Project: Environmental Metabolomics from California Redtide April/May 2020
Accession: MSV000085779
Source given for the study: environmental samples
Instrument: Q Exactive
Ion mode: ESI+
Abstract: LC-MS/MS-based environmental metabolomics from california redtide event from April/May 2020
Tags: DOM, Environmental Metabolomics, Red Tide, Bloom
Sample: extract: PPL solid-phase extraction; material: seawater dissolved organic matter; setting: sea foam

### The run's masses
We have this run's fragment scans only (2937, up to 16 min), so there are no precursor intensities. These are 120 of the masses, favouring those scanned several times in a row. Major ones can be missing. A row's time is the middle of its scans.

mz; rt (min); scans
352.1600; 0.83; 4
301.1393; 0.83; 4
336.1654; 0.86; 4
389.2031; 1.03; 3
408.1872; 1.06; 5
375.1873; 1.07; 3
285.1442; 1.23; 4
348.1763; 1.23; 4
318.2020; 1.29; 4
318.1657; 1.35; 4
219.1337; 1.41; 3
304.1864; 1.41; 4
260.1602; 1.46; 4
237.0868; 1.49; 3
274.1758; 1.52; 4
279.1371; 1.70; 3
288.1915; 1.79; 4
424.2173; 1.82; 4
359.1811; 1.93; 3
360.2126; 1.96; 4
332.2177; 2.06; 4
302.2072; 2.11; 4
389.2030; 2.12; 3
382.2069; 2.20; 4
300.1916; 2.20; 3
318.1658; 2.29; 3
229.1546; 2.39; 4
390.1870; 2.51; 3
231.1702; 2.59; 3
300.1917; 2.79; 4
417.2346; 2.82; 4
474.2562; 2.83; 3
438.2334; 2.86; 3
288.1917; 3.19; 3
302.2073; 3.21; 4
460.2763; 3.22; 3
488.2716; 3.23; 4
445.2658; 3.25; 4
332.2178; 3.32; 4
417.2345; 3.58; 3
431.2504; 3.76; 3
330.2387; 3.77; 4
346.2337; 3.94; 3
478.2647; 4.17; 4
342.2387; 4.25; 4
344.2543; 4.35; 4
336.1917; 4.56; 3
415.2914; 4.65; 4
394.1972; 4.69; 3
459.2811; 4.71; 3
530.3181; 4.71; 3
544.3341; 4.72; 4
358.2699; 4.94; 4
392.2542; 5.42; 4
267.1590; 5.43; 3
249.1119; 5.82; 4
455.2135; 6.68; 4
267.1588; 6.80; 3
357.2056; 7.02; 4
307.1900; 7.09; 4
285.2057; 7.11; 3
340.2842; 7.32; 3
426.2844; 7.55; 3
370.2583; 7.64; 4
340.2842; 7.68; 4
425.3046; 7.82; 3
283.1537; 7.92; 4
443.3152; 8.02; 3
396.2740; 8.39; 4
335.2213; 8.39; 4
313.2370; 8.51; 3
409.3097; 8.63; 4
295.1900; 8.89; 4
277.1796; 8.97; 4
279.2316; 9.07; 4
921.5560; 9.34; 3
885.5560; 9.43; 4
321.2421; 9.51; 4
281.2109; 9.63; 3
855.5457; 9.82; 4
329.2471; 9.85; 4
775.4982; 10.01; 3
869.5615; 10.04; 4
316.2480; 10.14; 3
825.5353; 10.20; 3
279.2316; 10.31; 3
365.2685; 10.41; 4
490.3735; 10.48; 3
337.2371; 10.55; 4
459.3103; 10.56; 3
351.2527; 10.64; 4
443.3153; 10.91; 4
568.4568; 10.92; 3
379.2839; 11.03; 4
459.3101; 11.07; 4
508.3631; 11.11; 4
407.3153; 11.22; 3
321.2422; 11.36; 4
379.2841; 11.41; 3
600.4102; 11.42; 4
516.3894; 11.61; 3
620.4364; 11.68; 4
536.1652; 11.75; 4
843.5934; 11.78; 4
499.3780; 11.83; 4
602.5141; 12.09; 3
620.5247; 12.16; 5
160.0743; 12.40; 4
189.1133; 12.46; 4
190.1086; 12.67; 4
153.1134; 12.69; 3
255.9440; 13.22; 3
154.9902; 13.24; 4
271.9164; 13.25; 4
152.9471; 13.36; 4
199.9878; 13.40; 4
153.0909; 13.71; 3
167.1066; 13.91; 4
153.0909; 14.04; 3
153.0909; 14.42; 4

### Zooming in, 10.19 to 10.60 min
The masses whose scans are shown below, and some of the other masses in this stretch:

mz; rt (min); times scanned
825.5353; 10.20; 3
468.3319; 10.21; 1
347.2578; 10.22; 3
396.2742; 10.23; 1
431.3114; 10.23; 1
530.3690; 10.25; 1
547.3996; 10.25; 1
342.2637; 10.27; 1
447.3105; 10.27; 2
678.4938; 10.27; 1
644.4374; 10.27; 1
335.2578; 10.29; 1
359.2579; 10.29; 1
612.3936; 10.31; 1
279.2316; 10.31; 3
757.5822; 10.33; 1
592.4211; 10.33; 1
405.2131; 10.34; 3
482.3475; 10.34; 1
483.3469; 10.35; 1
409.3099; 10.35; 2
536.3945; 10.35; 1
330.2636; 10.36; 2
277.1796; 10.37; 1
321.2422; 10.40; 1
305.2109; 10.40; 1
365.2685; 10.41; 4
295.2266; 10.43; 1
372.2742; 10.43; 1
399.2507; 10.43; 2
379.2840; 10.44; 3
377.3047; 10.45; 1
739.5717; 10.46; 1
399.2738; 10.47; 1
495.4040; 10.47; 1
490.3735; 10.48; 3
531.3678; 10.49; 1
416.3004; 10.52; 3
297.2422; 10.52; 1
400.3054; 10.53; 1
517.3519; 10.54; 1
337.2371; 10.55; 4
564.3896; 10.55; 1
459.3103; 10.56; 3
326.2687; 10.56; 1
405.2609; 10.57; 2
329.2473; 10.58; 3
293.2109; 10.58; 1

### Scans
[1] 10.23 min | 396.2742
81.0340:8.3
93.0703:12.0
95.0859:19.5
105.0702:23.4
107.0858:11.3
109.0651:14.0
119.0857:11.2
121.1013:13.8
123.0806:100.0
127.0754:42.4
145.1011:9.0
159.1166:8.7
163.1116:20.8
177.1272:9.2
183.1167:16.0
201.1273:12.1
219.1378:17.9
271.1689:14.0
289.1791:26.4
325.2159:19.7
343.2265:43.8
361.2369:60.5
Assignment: Ion C22H38NO5+, likely [M+NH4]+ of C22H34O5; structure open.
Peak formulas, by exact mass:
  361.2369 = C22H33O4+ loss of H2O + NH3
  343.2265 = C22H31O3+ loss of 2 H2O + NH3
  325.2159 = C22H29O2+
  219.1378 = C14H19O2+
  201.1273 = C14H17O+
  183.1167 = C14H15+
  177.1272 = C12H17O+
  163.1116 = C11H15O+
  159.1166 = C12H15+
  127.0754 = C7H11O2+
  119.0857 = C9H11+
  109.0651 = C7H9O+
  107.0858 = C8H11+
  105.0702 = C8H9+
  95.0859 = C7H11+
  93.0703 = C7H9+
  81.0340 = C5H5O+

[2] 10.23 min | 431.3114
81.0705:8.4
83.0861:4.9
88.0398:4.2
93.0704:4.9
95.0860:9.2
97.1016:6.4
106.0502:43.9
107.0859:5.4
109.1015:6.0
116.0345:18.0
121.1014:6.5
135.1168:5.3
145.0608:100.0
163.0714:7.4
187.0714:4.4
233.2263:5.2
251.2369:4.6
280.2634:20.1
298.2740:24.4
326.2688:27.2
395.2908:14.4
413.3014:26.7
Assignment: Ion C22H43N2O6+, likely [M+H]+ of C22H42N2O6; structure open. Class: Carboxylic acids and derivatives.
Peak formulas, by exact mass:
  413.3014 = C22H41N2O5+ loss of H2O
  395.2908 = C22H39N2O4+ loss of 2 H2O
  326.2688 = C19H36NO3+
  298.2740 = C18H36NO2+
  280.2634 = C18H34NO+
  251.2369 = C17H31O+
  233.2263 = C17H29+
  187.0714 = C7H11N2O4+
  163.0714 = C5H11N2O4+
  145.0608 = C5H9N2O3+
  135.1168 = C10H15+
  116.0345 = C4H6NO3+
  109.1015 = C8H13+
  107.0859 = C8H11+
  106.0502 = C3H8NO3+
  97.1016 = C7H13+
  95.0860 = C7H11+
  93.0704 = C7H9+
  88.0398 = C3H6NO2+
  83.0861 = C6H11+
  81.0705 = C6H9+

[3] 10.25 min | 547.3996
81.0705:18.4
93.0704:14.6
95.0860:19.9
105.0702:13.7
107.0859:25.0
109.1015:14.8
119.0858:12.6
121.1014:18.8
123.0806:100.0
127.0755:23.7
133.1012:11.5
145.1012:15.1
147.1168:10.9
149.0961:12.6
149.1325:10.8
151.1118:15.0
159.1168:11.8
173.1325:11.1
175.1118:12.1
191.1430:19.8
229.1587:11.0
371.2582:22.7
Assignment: Ion C33H55O6+, likely [M+H]+ of C33H54O6; structure open.
Peak formulas, by exact mass:
  371.2582 = C24H35O3+
  229.1587 = C16H21O+
  191.1430 = C13H19O+
  175.1118 = C12H15O+
  173.1325 = C13H17+
  159.1168 = C12H15+
  151.1118 = C10H15O+
  149.1325 = C11H17+
  149.0961 = C10H13O+
  147.1168 = C11H15+
  127.0755 = C7H11O2+
  119.0858 = C9H11+
  109.1015 = C8H13+
  107.0859 = C8H11+
  105.0702 = C8H9+
  95.0860 = C7H11+
  93.0704 = C7H9+
  81.0705 = C6H9+

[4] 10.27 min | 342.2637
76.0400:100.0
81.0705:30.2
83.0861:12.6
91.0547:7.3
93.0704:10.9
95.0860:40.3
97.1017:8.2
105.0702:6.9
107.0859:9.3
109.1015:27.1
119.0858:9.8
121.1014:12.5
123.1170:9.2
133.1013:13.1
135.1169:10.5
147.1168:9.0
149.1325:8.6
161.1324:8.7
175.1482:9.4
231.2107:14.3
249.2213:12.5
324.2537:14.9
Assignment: Composition C19H36NO4+; not identified further. Class: Carboxylic acids and derivatives.
Peak formulas, by exact mass:
  324.2537 = C19H34NO3+ loss of H2O
  249.2213 = C17H29O+ loss of C2H7NO3
  231.2107 = C17H27+
  175.1482 = C13H19+
  161.1324 = C12H17+
  149.1325 = C11H17+
  147.1168 = C11H15+
  135.1169 = C10H15+
  123.1170 = C9H15+
  119.0858 = C9H11+
  109.1015 = C8H13+
  107.0859 = C8H11+
  105.0702 = C8H9+
  97.1017 = C7H13+
  95.0860 = C7H11+
  93.0704 = C7H9+
  91.0547 = C7H7+
  83.0861 = C6H11+
  81.0705 = C6H9+
  76.0400 = C2H6NO2+

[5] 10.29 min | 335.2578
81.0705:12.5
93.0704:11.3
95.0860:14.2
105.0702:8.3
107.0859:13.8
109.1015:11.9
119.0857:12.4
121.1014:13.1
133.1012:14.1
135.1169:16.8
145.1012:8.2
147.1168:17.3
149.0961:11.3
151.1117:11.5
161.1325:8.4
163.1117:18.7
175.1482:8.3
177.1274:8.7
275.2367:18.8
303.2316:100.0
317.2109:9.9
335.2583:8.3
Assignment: Ion C21H35O3+, likely [M+H]+ of C21H34O3; structure open.
Peak formulas, by exact mass:
  335.2583 = C21H35O3+ (precursor)
  303.2316 = C20H31O2+ loss of CH4O
  275.2367 = C19H31O+ loss of C2H4O2
  177.1274 = C12H17O+
  175.1482 = C13H19+
  163.1117 = C11H15O+
  161.1325 = C12H17+
  151.1117 = C10H15O+
  149.0961 = C10H13O+
  147.1168 = C11H15+
  135.1169 = C10H15+
  119.0857 = C9H11+
  109.1015 = C8H13+
  107.0859 = C8H11+
  105.0702 = C8H9+
  95.0860 = C7H11+
  93.0704 = C7H9+
  81.0705 = C6H9+

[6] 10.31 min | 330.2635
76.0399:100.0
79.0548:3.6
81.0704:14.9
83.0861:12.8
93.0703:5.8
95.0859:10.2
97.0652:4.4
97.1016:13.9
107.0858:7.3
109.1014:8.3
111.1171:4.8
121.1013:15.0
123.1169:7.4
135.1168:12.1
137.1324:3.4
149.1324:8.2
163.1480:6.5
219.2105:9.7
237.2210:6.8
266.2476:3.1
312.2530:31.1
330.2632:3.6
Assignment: Level 2: 3-hydroxyhexadecanoyl glycine | C18H35NO4 | [M+H]+ | CCCCCCCCCCCCCC(O)CC(=O)NCC(=O)O The spectrum does not place double bonds or branches. Class: Organic acids and derivatives > Carboxylic acids and derivatives.
Peak formulas, by exact mass:
  330.2632 = C18H36NO4+ (precursor)
  312.2530 = C18H34NO3+ loss of H2O
  266.2476 = C17H32NO+ loss of CH2O2 + H2O
  237.2210 = C16H29O+ loss of C2H7NO3
  219.2105 = C16H27+
  163.1480 = C12H19+
  149.1324 = C11H17+
  137.1324 = C10H17+
  135.1168 = C10H15+
  123.1169 = C9H15+
  111.1171 = C8H15+
  109.1014 = C8H13+
  107.0858 = C8H11+
  97.1016 = C7H13+
  97.0652 = C6H9O+
  95.0859 = C7H11+
  93.0703 = C7H9+
  83.0861 = C6H11+
  81.0704 = C6H9+
  79.0548 = C6H7+
  76.0399 = C2H6NO2+

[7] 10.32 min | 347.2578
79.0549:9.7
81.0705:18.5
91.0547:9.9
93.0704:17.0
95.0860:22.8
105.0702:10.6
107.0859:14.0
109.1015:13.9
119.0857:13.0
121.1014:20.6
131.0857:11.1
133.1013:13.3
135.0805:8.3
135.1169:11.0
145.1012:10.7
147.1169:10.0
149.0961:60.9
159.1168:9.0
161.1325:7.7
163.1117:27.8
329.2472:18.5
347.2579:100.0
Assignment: Composition C22H35O3+; not identified further.
Peak formulas, by exact mass:
  347.2579 = C22H35O3+ (precursor)
  329.2472 = C22H33O2+ loss of H2O
  163.1117 = C11H15O+
  161.1325 = C12H17+
  159.1168 = C12H15+
  149.0961 = C10H13O+
  147.1169 = C11H15+
  135.1169 = C10H15+
  135.0805 = C9H11O+
  119.0857 = C9H11+
  109.1015 = C8H13+
  107.0859 = C8H11+
  105.0702 = C8H9+
  95.0860 = C7H11+
  93.0704 = C7H9+
  91.0547 = C7H7+
  81.0705 = C6H9+
  79.0549 = C6H7+

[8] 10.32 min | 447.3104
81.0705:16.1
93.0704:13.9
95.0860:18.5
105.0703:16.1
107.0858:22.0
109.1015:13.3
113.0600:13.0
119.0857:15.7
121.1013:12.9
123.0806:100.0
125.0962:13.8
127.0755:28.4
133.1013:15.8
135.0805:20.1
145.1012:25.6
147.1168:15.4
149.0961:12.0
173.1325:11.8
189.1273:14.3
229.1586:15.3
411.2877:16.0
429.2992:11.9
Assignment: Composition C27H43O5+; not identified further.
Peak formulas, by exact mass:
  429.2992 = C27H41O4+ loss of H2O
  229.1586 = C16H21O+
  189.1273 = C13H17O+
  173.1325 = C13H17+
  149.0961 = C10H13O+
  147.1168 = C11H15+
  135.0805 = C9H11O+
  127.0755 = C7H11O2+
  125.0962 = C8H13O+
  119.0857 = C9H11+
  113.0600 = C6H9O2+
  109.1015 = C8H13+
  107.0858 = C8H11+
  105.0703 = C8H9+
  95.0860 = C7H11+
  93.0704 = C7H9+
  81.0705 = C6H9+

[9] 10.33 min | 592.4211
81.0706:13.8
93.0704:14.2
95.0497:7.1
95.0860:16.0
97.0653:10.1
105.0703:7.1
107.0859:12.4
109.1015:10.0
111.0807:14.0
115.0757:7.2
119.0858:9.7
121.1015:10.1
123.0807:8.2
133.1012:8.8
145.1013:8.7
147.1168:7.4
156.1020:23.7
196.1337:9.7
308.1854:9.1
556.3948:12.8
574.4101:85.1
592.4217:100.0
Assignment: Ion formula probably C34H58NO7+.
Peak formulas, by exact mass:
  592.4217 = C34H58NO7+ (precursor)
  574.4101 = C34H56NO6+ loss of H2O
  308.1854 = C17H26NO4+
  196.1337 = C11H18NO2+
  156.1020 = C8H14NO2+
  147.1168 = C11H15+
  119.0858 = C9H11+
  115.0757 = C6H11O2+
  111.0807 = C7H11O+
  109.1015 = C8H13+
  107.0859 = C8H11+
  105.0703 = C8H9+
  97.0653 = C6H9O+
  95.0860 = C7H11+
  95.0497 = C6H7O+
  93.0704 = C7H9+
  81.0706 = C6H9+

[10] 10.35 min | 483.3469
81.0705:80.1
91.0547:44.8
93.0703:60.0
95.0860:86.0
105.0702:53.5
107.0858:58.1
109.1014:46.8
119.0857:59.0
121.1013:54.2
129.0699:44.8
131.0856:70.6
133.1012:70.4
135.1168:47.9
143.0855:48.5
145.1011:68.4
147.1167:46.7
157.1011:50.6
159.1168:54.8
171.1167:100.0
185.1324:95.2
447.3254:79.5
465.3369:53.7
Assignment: Composition C31H47O4+; not identified further.
Peak formulas, by exact mass:
  465.3369 = C31H45O3+ loss of H2O
  447.3254 = C31H43O2+ loss of 2 H2O
  185.1324 = C14H17+
  171.1167 = C13H15+
  159.1168 = C12H15+
  157.1011 = C12H13+
  147.1167 = C11H15+
  143.0855 = C11H11+
  135.1168 = C10H15+
  129.0699 = C10H9+
  119.0857 = C9H11+
  109.1014 = C8H13+
  107.0858 = C8H11+
  105.0702 = C8H9+
  95.0860 = C7H11+
  93.0703 = C7H9+
  91.0547 = C7H7+
  81.0705 = C6H9+

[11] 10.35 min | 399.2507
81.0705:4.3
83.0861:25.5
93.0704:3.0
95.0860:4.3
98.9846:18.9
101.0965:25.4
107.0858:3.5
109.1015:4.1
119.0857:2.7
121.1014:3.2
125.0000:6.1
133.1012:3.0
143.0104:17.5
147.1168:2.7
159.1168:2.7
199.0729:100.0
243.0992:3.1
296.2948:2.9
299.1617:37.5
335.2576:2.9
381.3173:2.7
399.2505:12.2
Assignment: C18H39O7P, [M+H]+: Tri(butoxyethyl)phosphate or an isomer (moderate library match). CCCCOCCOP(=O)(OCCOCCCC)OCCOCCCC. Class: Organic acids and derivatives / Organic phosphoric acids and derivatives.
Peak formulas, by exact mass:
  399.2505 = C18H40O7P+ (precursor)
  299.1617 = C12H28O6P+
  243.0992 = C8H20O6P+
  199.0729 = C6H16O5P+
  143.0104 = C2H8O5P+
  125.0000 = C2H6O4P+
  101.0965 = C6H13O+
  98.9846 = H4O4P+
  83.0861 = C6H11+

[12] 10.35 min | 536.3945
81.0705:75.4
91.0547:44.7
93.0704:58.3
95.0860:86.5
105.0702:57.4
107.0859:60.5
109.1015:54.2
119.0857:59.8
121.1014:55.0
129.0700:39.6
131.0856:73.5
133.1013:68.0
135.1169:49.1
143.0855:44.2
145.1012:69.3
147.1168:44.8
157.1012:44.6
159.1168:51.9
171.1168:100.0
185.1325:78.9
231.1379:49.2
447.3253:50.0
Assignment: Composition C31H54NO6+; not identified further.
Peak formulas, by exact mass:
  447.3253 = C31H43O2+
  231.1379 = C15H19O2+
  185.1325 = C14H17+
  171.1168 = C13H15+
  159.1168 = C12H15+
  157.1012 = C12H13+
  147.1168 = C11H15+
  143.0855 = C11H11+
  135.1169 = C10H15+
  129.0700 = C10H9+
  119.0857 = C9H11+
  109.1015 = C8H13+
  107.0859 = C8H11+
  105.0702 = C8H9+
  95.0860 = C7H11+
  93.0704 = C7H9+
  91.0547 = C7H7+
  81.0705 = C6H9+

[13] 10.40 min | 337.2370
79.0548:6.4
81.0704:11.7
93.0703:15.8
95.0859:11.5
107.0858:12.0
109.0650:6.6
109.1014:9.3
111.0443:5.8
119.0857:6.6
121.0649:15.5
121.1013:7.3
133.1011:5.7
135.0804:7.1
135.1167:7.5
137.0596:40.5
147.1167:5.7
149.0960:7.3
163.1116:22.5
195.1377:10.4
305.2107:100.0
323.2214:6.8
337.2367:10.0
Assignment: Composition C20H33O4+; not identified further.
Peak formulas, by exact mass:
  337.2367 = C20H33O4+ (precursor)
  323.2214 = C19H31O4+ loss of CH2
  305.2107 = C19H29O3+ loss of CH4O
  195.1377 = C12H19O2+
  163.1116 = C11H15O+
  149.0960 = C10H13O+
  147.1167 = C11H15+
  137.0596 = C8H9O2+
  135.1167 = C10H15+
  135.0804 = C9H11O+
  121.0649 = C8H9O+
  119.0857 = C9H11+
  111.0443 = C6H7O2+
  109.1014 = C8H13+
  109.0650 = C7H9O+
  107.0858 = C8H11+
  95.0859 = C7H11+
  93.0703 = C7H9+
  81.0704 = C6H9+
  79.0548 = C6H7+

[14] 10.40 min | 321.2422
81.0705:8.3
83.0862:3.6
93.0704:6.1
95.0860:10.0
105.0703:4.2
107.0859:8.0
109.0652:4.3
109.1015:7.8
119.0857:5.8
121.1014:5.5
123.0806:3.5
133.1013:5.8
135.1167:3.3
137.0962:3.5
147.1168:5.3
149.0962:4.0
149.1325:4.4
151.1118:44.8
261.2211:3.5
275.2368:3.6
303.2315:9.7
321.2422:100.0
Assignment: Ion C20H33O3+, likely [M+H]+ of C20H32O3; structure open.
Peak formulas, by exact mass:
  321.2422 = C20H33O3+ (precursor)
  303.2315 = C20H31O2+ loss of H2O
  275.2368 = C19H31O+ loss of CH2O2
  261.2211 = C18H29O+ loss of C2H4O2
  151.1118 = C10H15O+
  149.1325 = C11H17+
  149.0962 = C10H13O+
  147.1168 = C11H15+
  137.0962 = C9H13O+
  135.1167 = C10H15+
  119.0857 = C9H11+
  109.1015 = C8H13+
  109.0652 = C7H9O+
  107.0859 = C8H11+
  105.0703 = C8H9+
  95.0860 = C7H11+
  93.0704 = C7H9+
  83.0862 = C6H11+
  81.0705 = C6H9+
Chance of each structure for C20H32O3 [M+H]+:
  11-(3,4-dimethyl-5-propylfuran-2-yl)undec-10-enoic acid, CCCc1oc(C=CCCCCCCCCC(=O)O)c(C)c1C, p=0.26
  6-Oxocativic acid, CC1=CC(=O)C2C(C)(C)CCCC2(C)C1CCC(C)CC(=O)O, p=0.16
  other, p=0.58

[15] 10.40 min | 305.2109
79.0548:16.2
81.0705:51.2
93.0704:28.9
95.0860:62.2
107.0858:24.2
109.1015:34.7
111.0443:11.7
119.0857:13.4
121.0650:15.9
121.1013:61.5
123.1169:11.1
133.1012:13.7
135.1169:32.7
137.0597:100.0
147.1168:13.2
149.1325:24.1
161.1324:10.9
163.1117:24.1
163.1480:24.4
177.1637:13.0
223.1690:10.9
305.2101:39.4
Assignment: Composition C19H29O3+; not identified further.
Peak formulas, by exact mass:
  305.2101 = C19H29O3+ (precursor)
  223.1690 = C14H23O2+ loss of C5H6O
  177.1637 = C13H21+
  163.1480 = C12H19+
  163.1117 = C11H15O+
  161.1324 = C12H17+
  149.1325 = C11H17+
  147.1168 = C11H15+
  137.0597 = C8H9O2+
  135.1169 = C10H15+
  123.1169 = C9H15+
  121.0650 = C8H9O+
  119.0857 = C9H11+
  111.0443 = C6H7O2+
  109.1015 = C8H13+
  107.0858 = C8H11+
  95.0860 = C7H11+
  93.0704 = C7H9+
  81.0705 = C6H9+
  79.0548 = C6H7+

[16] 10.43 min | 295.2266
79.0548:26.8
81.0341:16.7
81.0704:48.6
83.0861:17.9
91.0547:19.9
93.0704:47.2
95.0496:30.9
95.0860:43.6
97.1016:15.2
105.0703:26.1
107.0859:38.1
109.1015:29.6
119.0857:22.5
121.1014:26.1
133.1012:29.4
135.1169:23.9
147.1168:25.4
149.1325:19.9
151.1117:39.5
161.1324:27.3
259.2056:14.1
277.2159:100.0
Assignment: Composition C18H31O3+; not identified further.
Peak formulas, by exact mass:
  277.2159 = C18H29O2+ loss of H2O
  259.2056 = C18H27O+ loss of 2 H2O
  161.1324 = C12H17+
  151.1117 = C10H15O+
  149.1325 = C11H17+
  147.1168 = C11H15+
  135.1169 = C10H15+
  119.0857 = C9H11+
  109.1015 = C8H13+
  107.0859 = C8H11+
  105.0703 = C8H9+
  97.1016 = C7H13+
  95.0860 = C7H11+
  95.0496 = C6H7O+
  93.0704 = C7H9+
  91.0547 = C7H7+
  83.0861 = C6H11+
  81.0704 = C6H9+
  81.0341 = C5H5O+
  79.0548 = C6H7+

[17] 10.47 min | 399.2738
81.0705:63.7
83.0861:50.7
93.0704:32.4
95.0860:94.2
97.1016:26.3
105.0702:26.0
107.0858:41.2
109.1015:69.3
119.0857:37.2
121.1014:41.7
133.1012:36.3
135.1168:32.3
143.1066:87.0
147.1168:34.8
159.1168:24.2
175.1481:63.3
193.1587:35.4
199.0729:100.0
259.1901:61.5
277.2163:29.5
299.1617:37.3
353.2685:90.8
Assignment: Ion C22H39O6+, likely [M+H]+ of C22H38O6; structure open.
Peak formulas, by exact mass:
  353.2685 = C21H37O4+ loss of CH2O2
  277.2163 = C18H29O2+
  259.1901 = C14H27O4+
  193.1587 = C13H21O+
  175.1481 = C13H19+
  159.1168 = C12H15+
  147.1168 = C11H15+
  143.1066 = C8H15O2+
  135.1168 = C10H15+
  119.0857 = C9H11+
  109.1015 = C8H13+
  107.0858 = C8H11+
  105.0702 = C8H9+
  97.1016 = C7H13+
  95.0860 = C7H11+
  93.0704 = C7H9+
  83.0861 = C6H11+
  81.0705 = C6H9+

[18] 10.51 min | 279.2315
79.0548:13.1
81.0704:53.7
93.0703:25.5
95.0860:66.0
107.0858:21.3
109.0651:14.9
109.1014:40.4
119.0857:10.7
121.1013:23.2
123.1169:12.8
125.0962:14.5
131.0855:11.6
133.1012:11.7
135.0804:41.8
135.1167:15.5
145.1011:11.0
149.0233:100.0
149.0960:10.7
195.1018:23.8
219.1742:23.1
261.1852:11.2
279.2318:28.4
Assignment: Composition C18H31O2+; not identified further. Class: Fatty Acyls.
Peak formulas, by exact mass:
  279.2318 = C18H31O2+ (precursor)
  219.1742 = C15H23O+ loss of C3H8O
  149.0960 = C10H13O+
  135.1167 = C10H15+
  135.0804 = C9H11O+
  125.0962 = C8H13O+
  123.1169 = C9H15+
  119.0857 = C9H11+
  109.1014 = C8H13+
  109.0651 = C7H9O+
  107.0858 = C8H11+
  95.0860 = C7H11+
  93.0703 = C7H9+
  81.0704 = C6H9+
  79.0548 = C6H7+

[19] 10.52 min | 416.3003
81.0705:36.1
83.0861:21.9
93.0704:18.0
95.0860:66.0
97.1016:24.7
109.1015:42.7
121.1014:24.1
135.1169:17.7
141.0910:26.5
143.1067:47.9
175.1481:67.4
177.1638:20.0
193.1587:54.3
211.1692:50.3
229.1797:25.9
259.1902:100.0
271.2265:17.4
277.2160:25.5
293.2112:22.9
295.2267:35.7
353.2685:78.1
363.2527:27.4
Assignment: Comes out with scan 17, and the two masses fit one molecule, C22H38O6, as [M+H]+ there and [M+NH4]+ here. So this ion is probably C22H42NO6+.
Peak formulas, by exact mass:
  363.2527 = C22H35O4+ loss of 2 H2O + NH3
  353.2685 = C21H37O4+ loss of CH5NO2
  295.2267 = C18H31O3+
  271.2265 = C16H31O3+
  259.1902 = C14H27O4+
  229.1797 = C13H25O3+
  211.1692 = C13H23O2+
  193.1587 = C13H21O+
  177.1638 = C13H21+
  175.1481 = C13H19+
  143.1067 = C8H15O2+
  141.0910 = C8H13O2+
  135.1169 = C10H15+
  109.1015 = C8H13+
  97.1016 = C7H13+
  95.0860 = C7H11+
  93.0704 = C7H9+
  83.0861 = C6H11+
  81.0705 = C6H9+

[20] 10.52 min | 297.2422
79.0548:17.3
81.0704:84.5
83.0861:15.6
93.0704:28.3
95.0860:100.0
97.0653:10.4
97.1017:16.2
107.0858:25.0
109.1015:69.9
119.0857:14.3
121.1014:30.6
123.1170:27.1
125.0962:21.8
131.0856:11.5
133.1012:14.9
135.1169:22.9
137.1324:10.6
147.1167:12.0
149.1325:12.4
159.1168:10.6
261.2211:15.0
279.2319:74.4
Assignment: Composition C18H33O3+; not identified further.
Peak formulas, by exact mass:
  279.2319 = C18H31O2+ loss of H2O
  261.2211 = C18H29O+ loss of 2 H2O
  159.1168 = C12H15+
  149.1325 = C11H17+
  147.1167 = C11H15+
  137.1324 = C10H17+
  135.1169 = C10H15+
  125.0962 = C8H13O+
  123.1170 = C9H15+
  119.0857 = C9H11+
  109.1015 = C8H13+
  107.0858 = C8H11+
  97.1017 = C7H13+
  97.0653 = C6H9O+
  95.0860 = C7H11+
  93.0704 = C7H9+
  83.0861 = C6H11+
  81.0704 = C6H9+
  79.0548 = C6H7+

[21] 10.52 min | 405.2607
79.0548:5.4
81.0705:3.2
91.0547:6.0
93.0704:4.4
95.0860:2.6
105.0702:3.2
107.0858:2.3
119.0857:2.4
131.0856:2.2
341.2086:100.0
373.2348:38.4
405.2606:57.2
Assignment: Ion C22H38NaO5+, likely [M+Na]+ of C22H38O5; structure open.
Peak formulas, by exact mass:
  405.2606 = C22H38NaO5+ (precursor)
  373.2348 = C21H34NaO4+ loss of CH4O
  93.0704 = C7H9+
  91.0547 = C7H7+
  79.0548 = C6H7+
Chance of each structure for C22H38O5 [M+Na]+:
  CCCCCC(C=CC1C(OC)CC(O)C1CC=CCCCC(=O)O)OC, p=0.15
  COC1(C=CCCCCCCO)CCCC1(CC=CCCCC(=O)O)OC, p=0.09
  COC1CCC(CC=CCCCC(=O)O)(OC)C1C=CCCCCCCO, p=0.04
  other, p=0.72

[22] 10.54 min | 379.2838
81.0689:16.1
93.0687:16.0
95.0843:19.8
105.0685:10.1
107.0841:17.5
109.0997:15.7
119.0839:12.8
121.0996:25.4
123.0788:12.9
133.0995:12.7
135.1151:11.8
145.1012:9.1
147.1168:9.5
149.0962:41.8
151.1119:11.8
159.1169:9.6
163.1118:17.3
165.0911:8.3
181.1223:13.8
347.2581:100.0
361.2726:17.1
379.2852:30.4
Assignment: Composition C23H39O4+; not identified further. This scan alone may not settle the call.

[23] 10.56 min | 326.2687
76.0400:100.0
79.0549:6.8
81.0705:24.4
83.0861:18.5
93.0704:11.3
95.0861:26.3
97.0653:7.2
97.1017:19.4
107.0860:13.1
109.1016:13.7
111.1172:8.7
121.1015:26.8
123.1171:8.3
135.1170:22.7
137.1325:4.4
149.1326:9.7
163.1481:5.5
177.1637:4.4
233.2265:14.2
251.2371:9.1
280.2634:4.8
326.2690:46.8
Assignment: Composition C19H36NO3+; not identified further. Class: Carboxylic acids and derivatives.
Peak formulas, by exact mass:
  326.2690 = C19H36NO3+ (precursor)
  280.2634 = C18H34NO+ loss of CH2O2
  251.2371 = C17H31O+ loss of C2H5NO2
  233.2265 = C17H29+ loss of C2H7NO3
  177.1637 = C13H21+
  163.1481 = C12H19+
  149.1326 = C11H17+
  137.1325 = C10H17+
  135.1170 = C10H15+
  123.1171 = C9H15+
  111.1172 = C8H15+
  109.1016 = C8H13+
  107.0860 = C8H11+
  97.1017 = C7H13+
  97.0653 = C6H9O+
  95.0861 = C7H11+
  93.0704 = C7H9+
  83.0861 = C6H11+
  81.0705 = C6H9+
  79.0549 = C6H7+
  76.0400 = C2H6NO2+

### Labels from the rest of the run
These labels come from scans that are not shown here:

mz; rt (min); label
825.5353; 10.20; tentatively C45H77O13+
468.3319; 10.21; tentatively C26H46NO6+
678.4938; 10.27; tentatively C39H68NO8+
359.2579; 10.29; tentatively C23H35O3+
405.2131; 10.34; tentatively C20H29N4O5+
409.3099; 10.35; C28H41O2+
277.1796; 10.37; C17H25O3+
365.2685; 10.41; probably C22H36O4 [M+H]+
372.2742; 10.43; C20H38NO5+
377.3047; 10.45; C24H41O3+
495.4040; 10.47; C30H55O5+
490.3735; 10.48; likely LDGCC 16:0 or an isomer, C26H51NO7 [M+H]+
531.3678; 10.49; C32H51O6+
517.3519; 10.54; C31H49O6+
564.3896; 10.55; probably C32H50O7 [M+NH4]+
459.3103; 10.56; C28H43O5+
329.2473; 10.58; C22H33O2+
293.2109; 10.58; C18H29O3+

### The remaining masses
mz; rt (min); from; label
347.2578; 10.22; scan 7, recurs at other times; C22H35O3+ (perhaps background, or a peak's tail)
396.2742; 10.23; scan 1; probably C22H34O5 [M+NH4]+
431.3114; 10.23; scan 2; probably C22H42N2O6 [M+H]+
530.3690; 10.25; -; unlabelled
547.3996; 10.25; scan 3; probably C33H54O6 [M+H]+
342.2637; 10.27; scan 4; C19H36NO4+
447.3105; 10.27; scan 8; C27H43O5+
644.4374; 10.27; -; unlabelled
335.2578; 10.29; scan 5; probably C21H34O3 [M+H]+
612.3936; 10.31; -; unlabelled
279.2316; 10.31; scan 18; C18H31O2+
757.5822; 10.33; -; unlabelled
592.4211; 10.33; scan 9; tentatively C34H58NO7+
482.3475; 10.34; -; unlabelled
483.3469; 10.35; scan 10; C31H47O4+
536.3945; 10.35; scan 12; C31H54NO6+
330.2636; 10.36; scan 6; putatively 3-hydroxyhexadecanoyl glycine or an isomer, C18H35NO4 [M+H]+
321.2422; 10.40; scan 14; probably C20H32O3 [M+H]+
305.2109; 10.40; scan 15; C19H29O3+
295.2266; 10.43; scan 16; C18H31O3+
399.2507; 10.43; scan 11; tentatively Tri(butoxyethyl)phosphate or an isomer, C18H39O7P [M+H]+, usually a lab contaminant
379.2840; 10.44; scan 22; probably C23H39O4+
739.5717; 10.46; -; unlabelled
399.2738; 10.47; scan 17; probably C22H38O6 [M+H]+
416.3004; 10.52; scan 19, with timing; probably [M+NH4]+ of the molecule that gives 399.2738 (C22H38O6)
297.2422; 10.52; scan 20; C18H33O3+
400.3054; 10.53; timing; probably [M+NH4]+ of the molecule that gives 405.2609 (C22H38O5)
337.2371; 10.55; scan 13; C20H33O4+
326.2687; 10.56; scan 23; C19H36NO3+
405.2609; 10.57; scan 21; probably C22H38O5 [M+Na]+

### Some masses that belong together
- At 10.47 min, 2 masses probably come from one molecule, C22H38O6: 399.2738 [M+H]+ and 416.3004 [M+NH4]+.
- At 10.57 min, 2 masses probably come from one molecule, C22H38O5: 405.2609 [M+Na]+ and 400.3054 [M+NH4]+.